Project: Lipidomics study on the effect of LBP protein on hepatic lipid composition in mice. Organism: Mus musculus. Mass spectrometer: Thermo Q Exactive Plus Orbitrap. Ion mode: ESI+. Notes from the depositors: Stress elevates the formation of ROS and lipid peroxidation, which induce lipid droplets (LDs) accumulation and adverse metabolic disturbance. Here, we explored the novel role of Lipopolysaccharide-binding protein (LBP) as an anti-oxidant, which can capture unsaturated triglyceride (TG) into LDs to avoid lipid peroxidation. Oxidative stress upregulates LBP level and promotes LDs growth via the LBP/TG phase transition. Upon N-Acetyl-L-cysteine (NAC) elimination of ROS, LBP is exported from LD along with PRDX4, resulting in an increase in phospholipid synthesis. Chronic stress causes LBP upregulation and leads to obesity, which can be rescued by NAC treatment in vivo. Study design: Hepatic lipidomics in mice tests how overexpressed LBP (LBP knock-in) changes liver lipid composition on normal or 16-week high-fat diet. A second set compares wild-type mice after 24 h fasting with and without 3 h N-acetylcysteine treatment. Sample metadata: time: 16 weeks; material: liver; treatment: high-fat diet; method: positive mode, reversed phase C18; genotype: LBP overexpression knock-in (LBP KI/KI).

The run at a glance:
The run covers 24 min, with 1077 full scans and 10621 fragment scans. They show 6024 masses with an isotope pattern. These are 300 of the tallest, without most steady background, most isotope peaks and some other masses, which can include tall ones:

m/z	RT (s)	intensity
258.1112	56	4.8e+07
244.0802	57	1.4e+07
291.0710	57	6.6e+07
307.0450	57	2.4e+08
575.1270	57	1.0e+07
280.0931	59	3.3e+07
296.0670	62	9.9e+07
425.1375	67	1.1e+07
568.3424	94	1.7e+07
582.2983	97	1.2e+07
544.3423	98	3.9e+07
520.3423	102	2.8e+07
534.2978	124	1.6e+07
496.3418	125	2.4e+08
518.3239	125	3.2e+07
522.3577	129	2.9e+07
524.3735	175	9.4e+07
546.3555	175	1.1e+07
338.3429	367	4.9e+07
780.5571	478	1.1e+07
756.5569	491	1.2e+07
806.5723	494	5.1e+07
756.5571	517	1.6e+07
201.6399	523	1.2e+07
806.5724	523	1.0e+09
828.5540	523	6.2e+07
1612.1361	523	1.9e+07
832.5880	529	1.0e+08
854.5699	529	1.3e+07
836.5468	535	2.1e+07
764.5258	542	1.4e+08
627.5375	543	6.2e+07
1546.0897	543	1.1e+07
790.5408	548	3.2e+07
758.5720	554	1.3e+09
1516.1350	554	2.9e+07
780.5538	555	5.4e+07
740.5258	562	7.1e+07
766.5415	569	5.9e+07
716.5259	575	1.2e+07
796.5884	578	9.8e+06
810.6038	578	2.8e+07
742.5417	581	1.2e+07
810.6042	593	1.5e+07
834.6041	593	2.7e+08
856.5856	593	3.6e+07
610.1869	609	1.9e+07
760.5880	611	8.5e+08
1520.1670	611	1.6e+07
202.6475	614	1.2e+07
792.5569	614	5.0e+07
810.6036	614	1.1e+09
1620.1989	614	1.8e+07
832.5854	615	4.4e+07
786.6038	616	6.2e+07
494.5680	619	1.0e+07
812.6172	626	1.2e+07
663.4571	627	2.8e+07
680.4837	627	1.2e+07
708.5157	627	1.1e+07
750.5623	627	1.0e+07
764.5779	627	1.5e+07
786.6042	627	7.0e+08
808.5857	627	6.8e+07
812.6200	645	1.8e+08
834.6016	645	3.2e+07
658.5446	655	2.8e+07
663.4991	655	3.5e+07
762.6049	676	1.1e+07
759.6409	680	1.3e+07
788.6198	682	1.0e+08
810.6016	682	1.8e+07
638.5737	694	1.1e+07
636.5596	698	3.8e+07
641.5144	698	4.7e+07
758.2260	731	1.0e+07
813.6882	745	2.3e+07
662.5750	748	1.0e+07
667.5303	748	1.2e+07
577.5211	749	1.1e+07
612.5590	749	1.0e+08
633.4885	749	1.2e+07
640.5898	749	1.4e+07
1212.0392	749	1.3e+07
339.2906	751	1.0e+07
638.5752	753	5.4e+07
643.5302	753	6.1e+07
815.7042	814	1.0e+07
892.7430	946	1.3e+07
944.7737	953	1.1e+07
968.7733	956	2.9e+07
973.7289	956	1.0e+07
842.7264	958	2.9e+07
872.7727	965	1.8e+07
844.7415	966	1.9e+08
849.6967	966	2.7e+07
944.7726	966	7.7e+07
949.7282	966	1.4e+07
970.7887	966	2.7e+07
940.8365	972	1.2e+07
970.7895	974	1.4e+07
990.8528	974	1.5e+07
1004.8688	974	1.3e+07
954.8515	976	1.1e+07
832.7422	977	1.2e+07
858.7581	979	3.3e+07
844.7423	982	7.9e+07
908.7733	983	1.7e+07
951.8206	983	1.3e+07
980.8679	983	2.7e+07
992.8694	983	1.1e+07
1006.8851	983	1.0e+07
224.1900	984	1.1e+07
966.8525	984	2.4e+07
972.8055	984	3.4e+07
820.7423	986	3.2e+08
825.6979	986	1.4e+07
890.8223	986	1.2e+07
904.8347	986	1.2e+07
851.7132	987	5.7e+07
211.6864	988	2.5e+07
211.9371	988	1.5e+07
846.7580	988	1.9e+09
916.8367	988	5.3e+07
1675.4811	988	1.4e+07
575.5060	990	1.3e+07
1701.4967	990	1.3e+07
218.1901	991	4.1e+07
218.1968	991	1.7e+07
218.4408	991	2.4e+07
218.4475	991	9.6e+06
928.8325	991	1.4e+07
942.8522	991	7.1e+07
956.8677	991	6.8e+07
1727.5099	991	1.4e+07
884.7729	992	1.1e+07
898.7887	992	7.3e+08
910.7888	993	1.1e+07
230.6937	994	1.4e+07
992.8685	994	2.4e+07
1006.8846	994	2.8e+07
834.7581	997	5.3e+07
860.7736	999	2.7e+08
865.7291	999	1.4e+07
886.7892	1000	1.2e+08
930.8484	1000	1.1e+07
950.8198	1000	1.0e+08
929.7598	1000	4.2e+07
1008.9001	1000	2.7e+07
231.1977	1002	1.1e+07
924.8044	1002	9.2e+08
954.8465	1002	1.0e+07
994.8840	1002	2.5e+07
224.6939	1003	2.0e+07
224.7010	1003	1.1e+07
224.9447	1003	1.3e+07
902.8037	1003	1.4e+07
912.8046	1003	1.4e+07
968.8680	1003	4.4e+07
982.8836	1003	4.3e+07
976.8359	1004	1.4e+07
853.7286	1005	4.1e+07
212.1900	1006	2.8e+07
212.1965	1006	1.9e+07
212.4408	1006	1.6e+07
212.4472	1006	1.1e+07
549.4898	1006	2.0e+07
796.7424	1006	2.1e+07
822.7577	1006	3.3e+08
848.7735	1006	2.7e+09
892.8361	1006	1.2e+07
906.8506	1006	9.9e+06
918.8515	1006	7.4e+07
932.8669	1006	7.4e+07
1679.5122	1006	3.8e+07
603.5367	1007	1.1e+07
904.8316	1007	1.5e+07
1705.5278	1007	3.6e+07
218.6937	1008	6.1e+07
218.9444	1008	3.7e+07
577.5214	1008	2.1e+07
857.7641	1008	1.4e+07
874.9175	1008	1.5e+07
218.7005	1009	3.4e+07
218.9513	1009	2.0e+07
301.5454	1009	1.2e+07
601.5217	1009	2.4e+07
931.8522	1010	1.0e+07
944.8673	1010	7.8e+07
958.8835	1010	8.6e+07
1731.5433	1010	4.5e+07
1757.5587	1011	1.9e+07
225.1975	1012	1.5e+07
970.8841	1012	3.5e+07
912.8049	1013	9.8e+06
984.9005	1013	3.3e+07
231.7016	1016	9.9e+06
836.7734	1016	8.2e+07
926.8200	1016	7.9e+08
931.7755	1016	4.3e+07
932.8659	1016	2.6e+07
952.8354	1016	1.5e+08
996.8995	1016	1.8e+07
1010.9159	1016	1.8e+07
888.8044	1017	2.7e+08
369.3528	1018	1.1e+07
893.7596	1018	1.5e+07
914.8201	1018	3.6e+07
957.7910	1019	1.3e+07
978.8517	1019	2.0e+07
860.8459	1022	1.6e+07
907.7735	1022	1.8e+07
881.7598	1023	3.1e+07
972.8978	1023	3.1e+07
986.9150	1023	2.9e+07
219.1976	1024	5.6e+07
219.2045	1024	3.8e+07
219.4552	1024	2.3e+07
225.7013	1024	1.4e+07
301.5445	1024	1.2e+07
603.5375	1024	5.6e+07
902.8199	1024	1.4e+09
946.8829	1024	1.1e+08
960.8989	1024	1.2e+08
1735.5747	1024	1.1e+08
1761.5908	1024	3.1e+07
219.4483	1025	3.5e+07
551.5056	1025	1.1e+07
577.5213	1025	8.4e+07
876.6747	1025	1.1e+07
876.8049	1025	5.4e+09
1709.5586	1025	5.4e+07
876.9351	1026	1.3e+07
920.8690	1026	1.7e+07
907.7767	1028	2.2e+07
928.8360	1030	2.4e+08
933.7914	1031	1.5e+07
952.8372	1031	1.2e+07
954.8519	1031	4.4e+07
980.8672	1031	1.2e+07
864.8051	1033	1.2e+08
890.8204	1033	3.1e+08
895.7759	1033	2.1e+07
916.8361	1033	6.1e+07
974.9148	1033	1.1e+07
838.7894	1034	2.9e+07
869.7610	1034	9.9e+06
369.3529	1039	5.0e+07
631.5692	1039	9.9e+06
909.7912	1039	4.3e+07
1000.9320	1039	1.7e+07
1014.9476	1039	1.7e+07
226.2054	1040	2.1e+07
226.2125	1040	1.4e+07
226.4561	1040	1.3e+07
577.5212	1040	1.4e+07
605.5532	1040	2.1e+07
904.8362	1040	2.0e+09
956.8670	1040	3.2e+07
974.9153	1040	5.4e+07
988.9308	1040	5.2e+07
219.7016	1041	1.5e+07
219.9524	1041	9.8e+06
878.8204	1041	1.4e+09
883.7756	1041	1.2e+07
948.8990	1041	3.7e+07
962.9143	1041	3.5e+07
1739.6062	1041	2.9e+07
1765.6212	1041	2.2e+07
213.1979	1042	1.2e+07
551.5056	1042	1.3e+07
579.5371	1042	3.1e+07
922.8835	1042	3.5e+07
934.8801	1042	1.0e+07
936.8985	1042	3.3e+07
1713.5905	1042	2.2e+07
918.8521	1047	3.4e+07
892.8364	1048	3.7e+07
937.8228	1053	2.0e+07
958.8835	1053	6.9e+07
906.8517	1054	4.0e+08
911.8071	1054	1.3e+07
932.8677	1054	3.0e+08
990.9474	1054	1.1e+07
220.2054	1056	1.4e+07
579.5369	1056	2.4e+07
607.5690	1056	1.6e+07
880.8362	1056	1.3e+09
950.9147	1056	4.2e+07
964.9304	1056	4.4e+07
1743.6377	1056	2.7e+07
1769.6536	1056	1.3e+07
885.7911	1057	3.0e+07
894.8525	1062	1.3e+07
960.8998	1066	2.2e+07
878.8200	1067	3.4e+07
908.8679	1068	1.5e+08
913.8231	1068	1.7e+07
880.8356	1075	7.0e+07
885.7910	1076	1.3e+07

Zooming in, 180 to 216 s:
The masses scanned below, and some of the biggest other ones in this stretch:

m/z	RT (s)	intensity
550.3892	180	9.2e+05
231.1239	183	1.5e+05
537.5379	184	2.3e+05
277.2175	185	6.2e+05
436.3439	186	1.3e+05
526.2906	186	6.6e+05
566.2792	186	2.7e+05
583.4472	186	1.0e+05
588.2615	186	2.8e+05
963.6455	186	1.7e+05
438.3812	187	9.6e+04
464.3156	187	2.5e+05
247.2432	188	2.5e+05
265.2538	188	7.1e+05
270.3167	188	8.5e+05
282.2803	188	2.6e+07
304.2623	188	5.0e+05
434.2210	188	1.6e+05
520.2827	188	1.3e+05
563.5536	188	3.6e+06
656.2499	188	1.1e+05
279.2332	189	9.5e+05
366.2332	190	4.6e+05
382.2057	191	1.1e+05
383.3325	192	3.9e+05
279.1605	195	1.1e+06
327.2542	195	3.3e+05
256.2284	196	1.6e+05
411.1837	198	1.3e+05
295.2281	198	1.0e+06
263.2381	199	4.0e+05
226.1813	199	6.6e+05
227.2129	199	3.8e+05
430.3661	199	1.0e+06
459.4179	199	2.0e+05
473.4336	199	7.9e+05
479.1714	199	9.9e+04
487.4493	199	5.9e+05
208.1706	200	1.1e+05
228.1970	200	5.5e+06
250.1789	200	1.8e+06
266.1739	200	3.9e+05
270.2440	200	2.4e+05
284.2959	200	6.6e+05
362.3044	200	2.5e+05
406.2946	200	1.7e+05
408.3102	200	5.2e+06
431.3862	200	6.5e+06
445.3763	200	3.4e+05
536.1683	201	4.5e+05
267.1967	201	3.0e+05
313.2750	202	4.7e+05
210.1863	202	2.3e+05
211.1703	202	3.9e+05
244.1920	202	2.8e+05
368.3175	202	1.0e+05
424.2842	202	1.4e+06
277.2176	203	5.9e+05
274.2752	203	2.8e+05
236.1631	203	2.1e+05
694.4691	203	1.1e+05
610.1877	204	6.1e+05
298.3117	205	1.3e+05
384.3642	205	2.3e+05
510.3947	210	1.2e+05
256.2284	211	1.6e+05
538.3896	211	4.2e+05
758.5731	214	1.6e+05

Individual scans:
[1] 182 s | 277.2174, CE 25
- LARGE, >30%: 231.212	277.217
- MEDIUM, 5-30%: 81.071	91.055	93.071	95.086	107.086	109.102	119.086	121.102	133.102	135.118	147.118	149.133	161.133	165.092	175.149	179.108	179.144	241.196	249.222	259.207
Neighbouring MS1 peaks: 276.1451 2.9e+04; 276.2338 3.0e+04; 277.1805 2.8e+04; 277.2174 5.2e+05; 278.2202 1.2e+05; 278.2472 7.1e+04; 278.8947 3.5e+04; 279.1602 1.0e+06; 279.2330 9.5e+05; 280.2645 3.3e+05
Ion formula C18H29O2+; adduct and structure open. Possibly formed in the source.
Peak assignments:
- 81.071 = C6H9+
- 91.055 = C7H7+
- 93.071 = C7H9+
- 95.086 = C7H11+
- 107.086 = C8H11+
- 109.102 = C8H13+
- 119.086 = C9H11+
- 133.102 = C10H13+
- 135.118 = C10H15+
- 147.118 = C11H15+
- 149.133 = C11H17+
- 161.133 = C12H17+
- 165.092 = C10H13O2+
- 175.149 = C13H19+
- 179.108 = C11H15O2+
- 179.144 = C12H19O+
- 231.212 = C17H27+
- 249.222 = C17H29O+
- 259.207 = C18H27O+
- 277.217 = C18H29O2+ precursor

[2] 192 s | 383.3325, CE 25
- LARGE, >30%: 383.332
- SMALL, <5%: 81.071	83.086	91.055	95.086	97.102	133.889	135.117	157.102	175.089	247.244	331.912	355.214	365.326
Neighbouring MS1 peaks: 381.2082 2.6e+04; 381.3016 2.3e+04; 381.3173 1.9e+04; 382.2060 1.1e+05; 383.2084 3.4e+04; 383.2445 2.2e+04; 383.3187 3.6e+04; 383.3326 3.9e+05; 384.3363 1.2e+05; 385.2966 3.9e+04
Ion formula C27H43O+; adduct and structure open.
Ranked candidates:
- 3,5-cholestadien-7-one, CC(C)CCCC(C)C1CCC2C3C(=O)C=C4C=CCCC4(C)C3CCC12C as [M+H]+ 37%
- CC(C)CCCC(C)C1CCC2C3=CC=C4CC(=O)CCC4(C)C3CCC21C as [M+H]+ 10%
- CC(C)CCCC(C)C1CCC2C3C(C=O)=C4C=CCCC4(C)C3CCC12C as [M+H]+ 8%
- CC1=C(C#CC2=CCCC3(C)C2CCC3C(C)CCCC(C)C)CC(O)CC1 as [M+H]+ 7%
- 7-Oxocholesterol, CC(C)CCCC(C)C1CCC2C3C(=O)C=C4CC(O)CCC4(C)C3CCC12C as [M+H-H2O]+ 3%
- none of these 35%
Peak assignments:
- 81.071 = C6H9+
- 83.086 = C6H11+
- 91.055 = C7H7+
- 95.086 = C7H11+
- 97.102 = C7H13+
- 135.117 = C10H15+
- 157.102 = C12H13+
- 247.244 = C18H31+
- 383.332 = C27H43O+ precursor

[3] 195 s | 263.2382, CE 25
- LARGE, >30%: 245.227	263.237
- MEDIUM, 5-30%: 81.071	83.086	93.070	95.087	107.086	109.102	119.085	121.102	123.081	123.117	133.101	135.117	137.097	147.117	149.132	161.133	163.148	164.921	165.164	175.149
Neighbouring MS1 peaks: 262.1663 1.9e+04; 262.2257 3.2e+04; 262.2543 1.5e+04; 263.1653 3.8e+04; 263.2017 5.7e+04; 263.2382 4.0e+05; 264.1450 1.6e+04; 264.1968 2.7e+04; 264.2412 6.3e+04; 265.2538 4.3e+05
Losses from the precursor: H2O to 245.227. Low-mass fragments fit 109.102 C8H13+, 107.086 C8H11+, 95.087 C7H11+, 93.070 C7H9+, 83.086 C6H11+, 81.071 C6H9+.

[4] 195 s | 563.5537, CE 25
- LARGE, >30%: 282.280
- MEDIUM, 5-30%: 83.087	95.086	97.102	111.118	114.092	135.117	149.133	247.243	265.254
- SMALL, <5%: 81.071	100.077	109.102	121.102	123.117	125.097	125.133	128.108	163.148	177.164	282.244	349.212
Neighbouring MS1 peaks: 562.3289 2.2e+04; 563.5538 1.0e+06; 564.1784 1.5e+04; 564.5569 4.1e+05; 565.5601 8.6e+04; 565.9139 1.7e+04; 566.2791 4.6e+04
Ion formula C36H71N2O2+; adduct and structure open.

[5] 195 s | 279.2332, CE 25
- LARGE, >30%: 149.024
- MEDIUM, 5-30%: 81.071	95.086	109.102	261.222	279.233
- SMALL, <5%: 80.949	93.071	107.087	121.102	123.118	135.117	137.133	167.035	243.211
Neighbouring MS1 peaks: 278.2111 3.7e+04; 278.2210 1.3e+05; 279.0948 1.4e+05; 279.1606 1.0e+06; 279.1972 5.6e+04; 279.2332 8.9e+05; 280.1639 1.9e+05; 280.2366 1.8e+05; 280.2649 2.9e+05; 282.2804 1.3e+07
Ion formula C18H31O2+; adduct and structure open. Some main peaks are unassigned, so the spectrum may be mixed. The spectrum may be mixed.

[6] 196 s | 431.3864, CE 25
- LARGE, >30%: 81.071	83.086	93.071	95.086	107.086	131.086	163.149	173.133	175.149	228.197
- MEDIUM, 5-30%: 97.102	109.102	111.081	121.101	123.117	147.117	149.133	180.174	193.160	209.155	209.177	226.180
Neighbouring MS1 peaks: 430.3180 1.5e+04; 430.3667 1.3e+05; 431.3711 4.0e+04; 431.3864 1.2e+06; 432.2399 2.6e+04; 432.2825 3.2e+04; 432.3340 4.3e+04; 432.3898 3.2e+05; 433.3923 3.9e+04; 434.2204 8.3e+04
Low-mass fragments fit 163.149 C12H19+, 131.086 C10H11+, 123.117 C9H15+, 111.081 C7H11O+, 109.102 C8H13+, 107.086 C8H11+, 97.102 C7H13+, 95.086 C7H11+, 93.071 C7H9+, 83.086 C6H11+, 81.071 C6H9+.

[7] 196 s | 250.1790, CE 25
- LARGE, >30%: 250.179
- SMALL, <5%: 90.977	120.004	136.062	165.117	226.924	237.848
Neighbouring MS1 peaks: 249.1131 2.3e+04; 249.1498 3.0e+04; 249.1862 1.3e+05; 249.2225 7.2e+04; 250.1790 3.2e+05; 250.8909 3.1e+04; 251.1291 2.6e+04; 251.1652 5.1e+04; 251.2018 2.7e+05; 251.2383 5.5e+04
Ion formula C13H25NNaO2+; adduct and structure open. Another ion of the same compound would help confirm this.

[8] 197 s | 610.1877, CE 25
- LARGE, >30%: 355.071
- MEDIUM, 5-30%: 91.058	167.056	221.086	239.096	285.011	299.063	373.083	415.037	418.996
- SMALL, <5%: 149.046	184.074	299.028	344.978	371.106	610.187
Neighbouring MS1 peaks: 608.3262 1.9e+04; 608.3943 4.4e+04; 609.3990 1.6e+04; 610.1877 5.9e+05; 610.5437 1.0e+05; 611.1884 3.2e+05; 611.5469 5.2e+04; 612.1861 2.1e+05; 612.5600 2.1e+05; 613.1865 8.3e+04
Likely siloxane background ion.

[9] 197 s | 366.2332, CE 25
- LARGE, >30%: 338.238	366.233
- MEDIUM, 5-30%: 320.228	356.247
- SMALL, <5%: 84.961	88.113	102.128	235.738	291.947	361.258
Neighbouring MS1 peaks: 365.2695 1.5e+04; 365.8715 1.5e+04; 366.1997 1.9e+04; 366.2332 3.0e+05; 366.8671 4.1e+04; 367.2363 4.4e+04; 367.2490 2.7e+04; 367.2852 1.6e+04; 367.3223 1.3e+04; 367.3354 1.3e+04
Losses from the precursor: CH2O2 to 320.228. Ranked ion formulas (unconfirmed): C17H36NO5S+ 0.12.

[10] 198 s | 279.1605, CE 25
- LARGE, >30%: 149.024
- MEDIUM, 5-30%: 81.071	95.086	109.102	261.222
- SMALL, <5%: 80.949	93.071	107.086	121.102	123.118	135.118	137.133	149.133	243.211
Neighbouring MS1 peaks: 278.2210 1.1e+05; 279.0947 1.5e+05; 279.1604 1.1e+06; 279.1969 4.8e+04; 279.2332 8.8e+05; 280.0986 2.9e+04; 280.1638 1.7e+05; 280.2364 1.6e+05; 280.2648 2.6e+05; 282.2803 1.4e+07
C16H23O4+; most likely C16H22O4 as [M+H]+. No structure assigned. The spectrum may be mixed.
Peak assignments:
- 81.071 = C6H9+
- 95.086 = C7H11+
- 109.102 = C8H13+
- 123.118 = C9H15+
- 149.024 = C8H5O3+

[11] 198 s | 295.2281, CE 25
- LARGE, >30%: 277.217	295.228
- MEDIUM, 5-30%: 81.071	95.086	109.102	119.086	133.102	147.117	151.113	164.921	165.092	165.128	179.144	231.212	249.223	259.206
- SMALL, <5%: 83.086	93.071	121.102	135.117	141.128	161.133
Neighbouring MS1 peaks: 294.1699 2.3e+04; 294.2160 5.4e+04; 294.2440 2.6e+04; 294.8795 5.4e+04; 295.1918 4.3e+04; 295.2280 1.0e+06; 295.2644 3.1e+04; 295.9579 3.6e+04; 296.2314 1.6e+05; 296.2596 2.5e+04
C18H31O3+; most likely C18H30O3 as [M+H]+. No structure assigned.

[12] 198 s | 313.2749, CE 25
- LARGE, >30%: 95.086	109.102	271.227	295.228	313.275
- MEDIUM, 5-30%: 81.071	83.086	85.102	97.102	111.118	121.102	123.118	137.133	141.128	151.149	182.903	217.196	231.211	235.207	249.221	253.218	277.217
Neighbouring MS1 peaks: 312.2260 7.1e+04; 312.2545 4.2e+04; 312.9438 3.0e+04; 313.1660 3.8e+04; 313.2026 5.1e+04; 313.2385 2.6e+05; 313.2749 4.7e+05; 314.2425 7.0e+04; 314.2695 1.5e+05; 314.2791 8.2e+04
Ion formula C19H37O3+; adduct and structure open.
Peak assignments:
- 81.071 = C6H9+
- 83.086 = C6H11+
- 85.102 = C6H13+
- 95.086 = C7H11+
- 97.102 = C7H13+
- 109.102 = C8H13+
- 111.118 = C8H15+
- 123.118 = C9H15+
- 137.133 = C10H17+
- 141.128 = C9H17O+
- 151.149 = C11H19+
- 217.196 = C16H25+
- 235.207 = C16H27O+
- 253.218 = C16H29O2+
- 313.275 = C19H37O3+ precursor

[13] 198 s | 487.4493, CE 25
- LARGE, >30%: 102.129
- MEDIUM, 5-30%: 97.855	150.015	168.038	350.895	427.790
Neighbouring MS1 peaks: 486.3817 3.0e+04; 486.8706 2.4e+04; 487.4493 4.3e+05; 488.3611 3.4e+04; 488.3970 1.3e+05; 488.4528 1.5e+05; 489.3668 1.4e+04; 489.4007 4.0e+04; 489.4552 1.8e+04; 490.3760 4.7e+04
Low-mass fragments fit 102.129 C6H16N+. Ranked ion formulas (unconfirmed): C28H59N2O4+ 0.21.

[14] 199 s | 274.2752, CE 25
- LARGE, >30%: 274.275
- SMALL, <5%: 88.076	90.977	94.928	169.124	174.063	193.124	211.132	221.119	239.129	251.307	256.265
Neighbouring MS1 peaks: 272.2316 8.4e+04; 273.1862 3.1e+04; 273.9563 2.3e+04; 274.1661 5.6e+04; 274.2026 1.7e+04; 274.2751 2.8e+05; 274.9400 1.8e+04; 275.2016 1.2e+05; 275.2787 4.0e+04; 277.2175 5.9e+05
Ion formula C16H36NO2+; adduct and structure open.

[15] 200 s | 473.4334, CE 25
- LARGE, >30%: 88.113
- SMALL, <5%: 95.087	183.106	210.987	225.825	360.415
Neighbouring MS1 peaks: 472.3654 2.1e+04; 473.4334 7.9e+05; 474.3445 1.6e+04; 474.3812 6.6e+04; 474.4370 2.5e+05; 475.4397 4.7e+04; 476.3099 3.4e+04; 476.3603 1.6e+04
Low-mass fragments fit 88.113 C5H14N+. Ranked ion formulas (unconfirmed): C27H57N2O4+ 0.81.

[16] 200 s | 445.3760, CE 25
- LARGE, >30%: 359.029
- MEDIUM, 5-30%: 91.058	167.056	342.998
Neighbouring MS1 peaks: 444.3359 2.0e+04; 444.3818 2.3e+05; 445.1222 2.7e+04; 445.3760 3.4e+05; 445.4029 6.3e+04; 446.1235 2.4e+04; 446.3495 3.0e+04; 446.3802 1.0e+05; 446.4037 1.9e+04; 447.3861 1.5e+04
Likely siloxane background ion.

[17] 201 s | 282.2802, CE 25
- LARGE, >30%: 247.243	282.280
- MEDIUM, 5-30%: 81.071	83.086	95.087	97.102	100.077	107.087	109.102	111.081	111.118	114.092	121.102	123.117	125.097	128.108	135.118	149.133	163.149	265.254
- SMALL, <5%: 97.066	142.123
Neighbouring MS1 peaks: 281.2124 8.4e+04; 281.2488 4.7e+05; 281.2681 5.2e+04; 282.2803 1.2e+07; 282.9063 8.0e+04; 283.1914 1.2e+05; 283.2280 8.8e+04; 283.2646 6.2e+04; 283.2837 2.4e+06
Ion formula C18H36NO+; adduct and structure open.
Peak assignments:
- 81.071 = C6H9+
- 83.086 = C6H11+
- 95.087 = C7H11+
- 97.066 = C6H9O+
- 97.102 = C7H13+
- 100.077 = C5H10NO+
- 107.087 = C8H11+
- 109.102 = C8H13+
- 111.081 = C7H11O+
- 111.118 = C8H15+
- 114.092 = C6H12NO+
- 123.117 = C9H15+
- 125.097 = C8H13O+
- 128.108 = C7H14NO+
- 135.118 = C10H15+
- 142.123 = C8H16NO+
- 149.133 = C11H17+
- 282.280 = C18H36NO+ precursor

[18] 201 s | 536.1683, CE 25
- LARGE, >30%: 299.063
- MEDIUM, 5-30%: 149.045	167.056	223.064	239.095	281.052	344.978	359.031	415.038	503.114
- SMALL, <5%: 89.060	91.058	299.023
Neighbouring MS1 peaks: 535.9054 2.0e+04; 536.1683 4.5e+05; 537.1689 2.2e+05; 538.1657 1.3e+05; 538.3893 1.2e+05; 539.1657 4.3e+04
Likely siloxane background ion.

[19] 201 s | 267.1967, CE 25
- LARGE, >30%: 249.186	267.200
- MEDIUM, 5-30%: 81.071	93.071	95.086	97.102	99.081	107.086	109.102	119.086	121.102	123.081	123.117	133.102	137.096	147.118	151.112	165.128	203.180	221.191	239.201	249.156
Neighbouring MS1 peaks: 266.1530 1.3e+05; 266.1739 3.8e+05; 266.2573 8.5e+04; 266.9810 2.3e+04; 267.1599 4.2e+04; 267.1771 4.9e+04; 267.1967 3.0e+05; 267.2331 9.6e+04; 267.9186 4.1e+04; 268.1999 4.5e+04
Losses from the precursor: H2O to 249.186, CH2O2 to 221.191, CH2O2 + H2O to 203.180. Low-mass fragments fit 147.118 C11H15+, 133.102 C10H13+, 123.117 C9H15+, 123.081 C8H11O+, 119.086 C9H11+, 109.102 C8H13+, 107.086 C8H11+, 99.081 C6H11O+, 97.102 C7H13+, 95.086 C7H11+, 93.071 C7H9+, 81.071 C6H9+.

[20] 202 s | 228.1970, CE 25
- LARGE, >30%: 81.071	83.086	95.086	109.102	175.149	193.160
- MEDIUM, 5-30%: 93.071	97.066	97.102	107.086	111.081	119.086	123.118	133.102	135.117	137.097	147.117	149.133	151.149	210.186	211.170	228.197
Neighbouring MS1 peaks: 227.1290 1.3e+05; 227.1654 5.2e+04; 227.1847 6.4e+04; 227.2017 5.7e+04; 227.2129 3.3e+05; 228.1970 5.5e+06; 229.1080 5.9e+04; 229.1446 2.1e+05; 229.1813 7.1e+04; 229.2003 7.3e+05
Ion formula C13H26NO2+; adduct and structure open.
Peak assignments:
- 81.071 = C6H9+
- 83.086 = C6H11+
- 93.071 = C7H9+
- 95.086 = C7H11+
- 97.066 = C6H9O+
- 97.102 = C7H13+
- 107.086 = C8H11+
- 109.102 = C8H13+
- 111.081 = C7H11O+
- 119.086 = C9H11+
- 123.118 = C9H15+
- 133.102 = C10H13+
- 135.117 = C10H15+
- 147.117 = C11H15+
- 149.133 = C11H17+
- 151.149 = C11H19+
- 175.149 = C13H19+
- 193.160 = C13H21O+
- 210.186 = C13H24NO+
- 228.197 = C13H26NO2+ precursor

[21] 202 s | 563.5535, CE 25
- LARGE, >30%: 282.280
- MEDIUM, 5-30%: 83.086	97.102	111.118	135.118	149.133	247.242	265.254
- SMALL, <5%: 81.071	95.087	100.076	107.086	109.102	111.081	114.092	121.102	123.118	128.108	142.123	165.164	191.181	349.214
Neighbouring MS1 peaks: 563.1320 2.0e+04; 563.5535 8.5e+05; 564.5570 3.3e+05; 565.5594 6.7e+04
Elutes with scan 17, and together they fit one molecule, C18H35NO, as [M+H]+ there and [2M+H]+ here. That would make the ion C36H71N2O2+.

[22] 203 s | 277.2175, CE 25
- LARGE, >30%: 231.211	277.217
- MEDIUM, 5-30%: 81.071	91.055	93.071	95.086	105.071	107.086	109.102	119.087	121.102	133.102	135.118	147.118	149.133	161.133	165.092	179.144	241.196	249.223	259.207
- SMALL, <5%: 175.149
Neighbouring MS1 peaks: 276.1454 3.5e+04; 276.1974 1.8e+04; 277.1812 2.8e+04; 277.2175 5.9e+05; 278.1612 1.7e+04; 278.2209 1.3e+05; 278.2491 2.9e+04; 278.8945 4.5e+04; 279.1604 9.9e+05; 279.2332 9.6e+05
Ion formula C18H29O2+; adduct and structure open.
Peak assignments:
- 81.071 = C6H9+
- 91.055 = C7H7+
- 93.071 = C7H9+
- 95.086 = C7H11+
- 105.071 = C8H9+
- 107.086 = C8H11+
- 109.102 = C8H13+
- 119.087 = C9H11+
- 133.102 = C10H13+
- 135.118 = C10H15+
- 147.118 = C11H15+
- 149.133 = C11H17+
- 161.133 = C12H17+
- 165.092 = C10H13O2+
- 175.149 = C13H19+
- 179.144 = C12H19O+
- 241.196 = C18H25+
- 249.223 = C17H29O+
- 259.207 = C18H27O+
- 277.217 = C18H29O2+ precursor

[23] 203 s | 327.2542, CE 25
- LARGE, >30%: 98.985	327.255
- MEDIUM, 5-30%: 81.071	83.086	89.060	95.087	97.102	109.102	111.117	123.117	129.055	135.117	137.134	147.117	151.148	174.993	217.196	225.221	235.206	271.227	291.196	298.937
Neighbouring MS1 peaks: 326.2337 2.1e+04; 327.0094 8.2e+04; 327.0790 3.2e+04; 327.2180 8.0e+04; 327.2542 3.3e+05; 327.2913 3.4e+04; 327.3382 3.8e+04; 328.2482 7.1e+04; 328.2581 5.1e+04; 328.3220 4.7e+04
Ion formula C19H35O4+; adduct and structure open. A better scan would help confirm this.

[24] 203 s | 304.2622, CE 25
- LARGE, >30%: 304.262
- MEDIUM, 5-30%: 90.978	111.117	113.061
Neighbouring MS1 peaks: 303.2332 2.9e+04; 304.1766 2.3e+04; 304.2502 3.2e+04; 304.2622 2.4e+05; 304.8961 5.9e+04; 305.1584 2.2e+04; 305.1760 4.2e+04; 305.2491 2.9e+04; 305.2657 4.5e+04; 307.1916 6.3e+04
Comes out with scan 17, and the two masses fit one molecule, C18H35NO, as [M+H]+ there and [M+Na]+ here. So this ion is probably C18H35NNaO+.

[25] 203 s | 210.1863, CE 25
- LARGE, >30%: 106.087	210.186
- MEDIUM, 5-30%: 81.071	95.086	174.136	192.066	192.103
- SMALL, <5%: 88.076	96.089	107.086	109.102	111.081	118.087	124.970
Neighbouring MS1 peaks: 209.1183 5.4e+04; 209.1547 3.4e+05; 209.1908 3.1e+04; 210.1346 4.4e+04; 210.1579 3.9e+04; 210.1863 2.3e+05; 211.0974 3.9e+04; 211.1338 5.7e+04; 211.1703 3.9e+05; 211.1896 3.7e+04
Ion formula C13H24NO+; adduct and structure open.

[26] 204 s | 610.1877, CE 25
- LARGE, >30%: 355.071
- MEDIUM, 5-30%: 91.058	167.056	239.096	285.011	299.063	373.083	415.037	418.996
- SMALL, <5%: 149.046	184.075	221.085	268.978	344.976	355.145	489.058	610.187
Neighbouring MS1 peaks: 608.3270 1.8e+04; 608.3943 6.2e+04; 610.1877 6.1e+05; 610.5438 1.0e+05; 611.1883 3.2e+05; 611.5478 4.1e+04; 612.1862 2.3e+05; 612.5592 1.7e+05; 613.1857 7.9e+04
Likely siloxane background ion.

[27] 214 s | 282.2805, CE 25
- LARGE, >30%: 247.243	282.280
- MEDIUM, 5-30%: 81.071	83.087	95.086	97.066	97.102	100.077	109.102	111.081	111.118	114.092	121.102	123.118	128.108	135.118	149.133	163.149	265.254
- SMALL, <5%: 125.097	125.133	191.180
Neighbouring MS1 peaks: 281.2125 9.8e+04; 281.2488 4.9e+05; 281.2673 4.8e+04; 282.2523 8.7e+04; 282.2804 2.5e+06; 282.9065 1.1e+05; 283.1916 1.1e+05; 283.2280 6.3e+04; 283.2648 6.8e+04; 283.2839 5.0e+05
A weak lead: FA 18:1 amide, C18H35NO, [M+H]+.
Peak assignments:
- 81.071 = C6H9+
- 83.087 = C6H11+
- 95.086 = C7H11+
- 97.066 = C6H9O+
- 97.102 = C7H13+
- 100.077 = C5H10NO+
- 109.102 = C8H13+
- 111.081 = C7H11O+
- 111.118 = C8H15+
- 114.092 = C6H12NO+
- 123.118 = C9H15+
- 125.097 = C8H13O+
- 125.133 = C9H17+
- 128.108 = C7H14NO+
- 135.118 = C10H15+
- 149.133 = C11H17+
- 247.243 = C18H31+
- 282.280 = C18H36NO+ precursor

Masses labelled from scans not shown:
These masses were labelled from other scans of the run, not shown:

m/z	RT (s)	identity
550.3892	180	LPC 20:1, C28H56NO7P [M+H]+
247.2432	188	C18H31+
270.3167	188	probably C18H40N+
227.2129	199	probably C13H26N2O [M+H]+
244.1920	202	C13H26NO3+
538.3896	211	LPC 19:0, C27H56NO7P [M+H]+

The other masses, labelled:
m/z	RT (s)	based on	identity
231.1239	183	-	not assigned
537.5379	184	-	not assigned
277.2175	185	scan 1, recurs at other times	C18H29O2+ (perhaps background, or a peak's tail)
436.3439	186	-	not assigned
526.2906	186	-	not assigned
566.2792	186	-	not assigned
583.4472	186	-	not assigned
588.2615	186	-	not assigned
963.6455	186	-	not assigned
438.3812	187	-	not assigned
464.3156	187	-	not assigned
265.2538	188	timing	probably [M+H-NH3]+ of the molecule that gives 282.2803 (tentatively FA 18:1 amide), usually a lab contaminant
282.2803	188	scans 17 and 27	tentatively FA 18:1 amide, C18H35NO [M+H]+, usually a lab contaminant
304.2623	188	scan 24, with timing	probably [M+Na]+ of the molecule that gives 282.2803 (tentatively FA 18:1 amide), usually a lab contaminant
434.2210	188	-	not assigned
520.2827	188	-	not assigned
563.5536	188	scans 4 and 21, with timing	probably [2M+H]+ of the molecule that gives 282.2803 (tentatively FA 18:1 amide), usually a lab contaminant
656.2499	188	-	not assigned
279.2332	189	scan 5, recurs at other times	probably C18H31O2+ (the spectrum may be mixed) (perhaps background, or a peak's tail)
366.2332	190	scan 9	not assigned
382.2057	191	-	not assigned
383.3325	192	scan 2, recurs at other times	C27H43O+ (perhaps background, or a peak's tail)
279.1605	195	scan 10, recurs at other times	probably C16H22O4 [M+H]+ (the spectrum may be mixed) (perhaps background, or a peak's tail)
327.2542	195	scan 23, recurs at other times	probably C19H35O4+ (perhaps background, or a peak's tail)
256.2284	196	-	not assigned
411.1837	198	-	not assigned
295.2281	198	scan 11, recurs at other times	probably C18H30O3 [M+H]+ (perhaps background, or a peak's tail)
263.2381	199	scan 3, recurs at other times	not assigned (perhaps background, or a peak's tail)
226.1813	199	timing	probably [M+H-H2O]+ of the molecule that gives 244.1920 (C13H25NO3)
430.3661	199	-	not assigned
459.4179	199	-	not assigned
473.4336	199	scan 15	not assigned
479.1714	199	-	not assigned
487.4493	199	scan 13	not assigned
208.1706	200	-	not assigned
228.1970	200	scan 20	C13H26NO2+, which with 250.1789 and 211.1703 fits [M+H]+ of C13H25NO2
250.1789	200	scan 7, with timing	probably [M+Na]+ of the molecule that gives 228.1970 (C13H25NO2)
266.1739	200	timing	probably [M+Na]+ of the molecule that gives 244.1920 (C13H25NO3)
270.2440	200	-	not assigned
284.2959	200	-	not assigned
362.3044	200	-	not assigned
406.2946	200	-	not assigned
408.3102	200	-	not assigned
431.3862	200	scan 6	not assigned
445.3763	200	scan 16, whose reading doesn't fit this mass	not assigned
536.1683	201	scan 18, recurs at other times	probably a siloxane background ion (perhaps background, or a peak's tail)
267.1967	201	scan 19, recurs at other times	not assigned (perhaps background, or a peak's tail)
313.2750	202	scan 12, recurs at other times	C19H37O3+ (perhaps background, or a peak's tail)
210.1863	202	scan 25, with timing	probably [M+H-NH3]+ of the molecule that gives 227.2129 (C13H26N2O)
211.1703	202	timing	probably [M+H-NH3]+ of the molecule that gives 228.1970 (C13H25NO2)
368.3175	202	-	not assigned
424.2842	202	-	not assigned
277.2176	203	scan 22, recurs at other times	C18H29O2+ (perhaps background, or a peak's tail)
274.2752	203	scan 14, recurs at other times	probably C16H36NO2+ (perhaps background, or a peak's tail)
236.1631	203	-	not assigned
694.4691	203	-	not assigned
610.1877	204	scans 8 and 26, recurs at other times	probably a siloxane background ion (perhaps background, or a peak's tail)
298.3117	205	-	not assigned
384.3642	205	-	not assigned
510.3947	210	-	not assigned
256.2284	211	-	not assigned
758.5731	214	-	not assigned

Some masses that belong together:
- At 188 s, 4 masses probably come from one molecule, tentatively FA 18:1 amide (C18H35NO), usually a lab contaminant: 282.2803 [M+H]+, 304.2623 [M+Na]+, 563.5536 [2M+H]+ and 265.2538 [M+H-NH3]+.
- At 199 s, 2 masses probably come from one molecule, C13H26N2O: 227.2129 [M+H]+ and 210.1863 [M+H-NH3]+.
- At 200 s, 3 masses probably come from one molecule, C13H25NO2: 228.1970 [M+H]+, 250.1789 [M+Na]+ and 211.1703 [M+H-NH3]+.
- At 202 s, 3 masses probably come from one molecule, C13H25NO3: 244.1920 [M+H]+, 266.1739 [M+Na]+ and 226.1813 [M+H-H2O]+.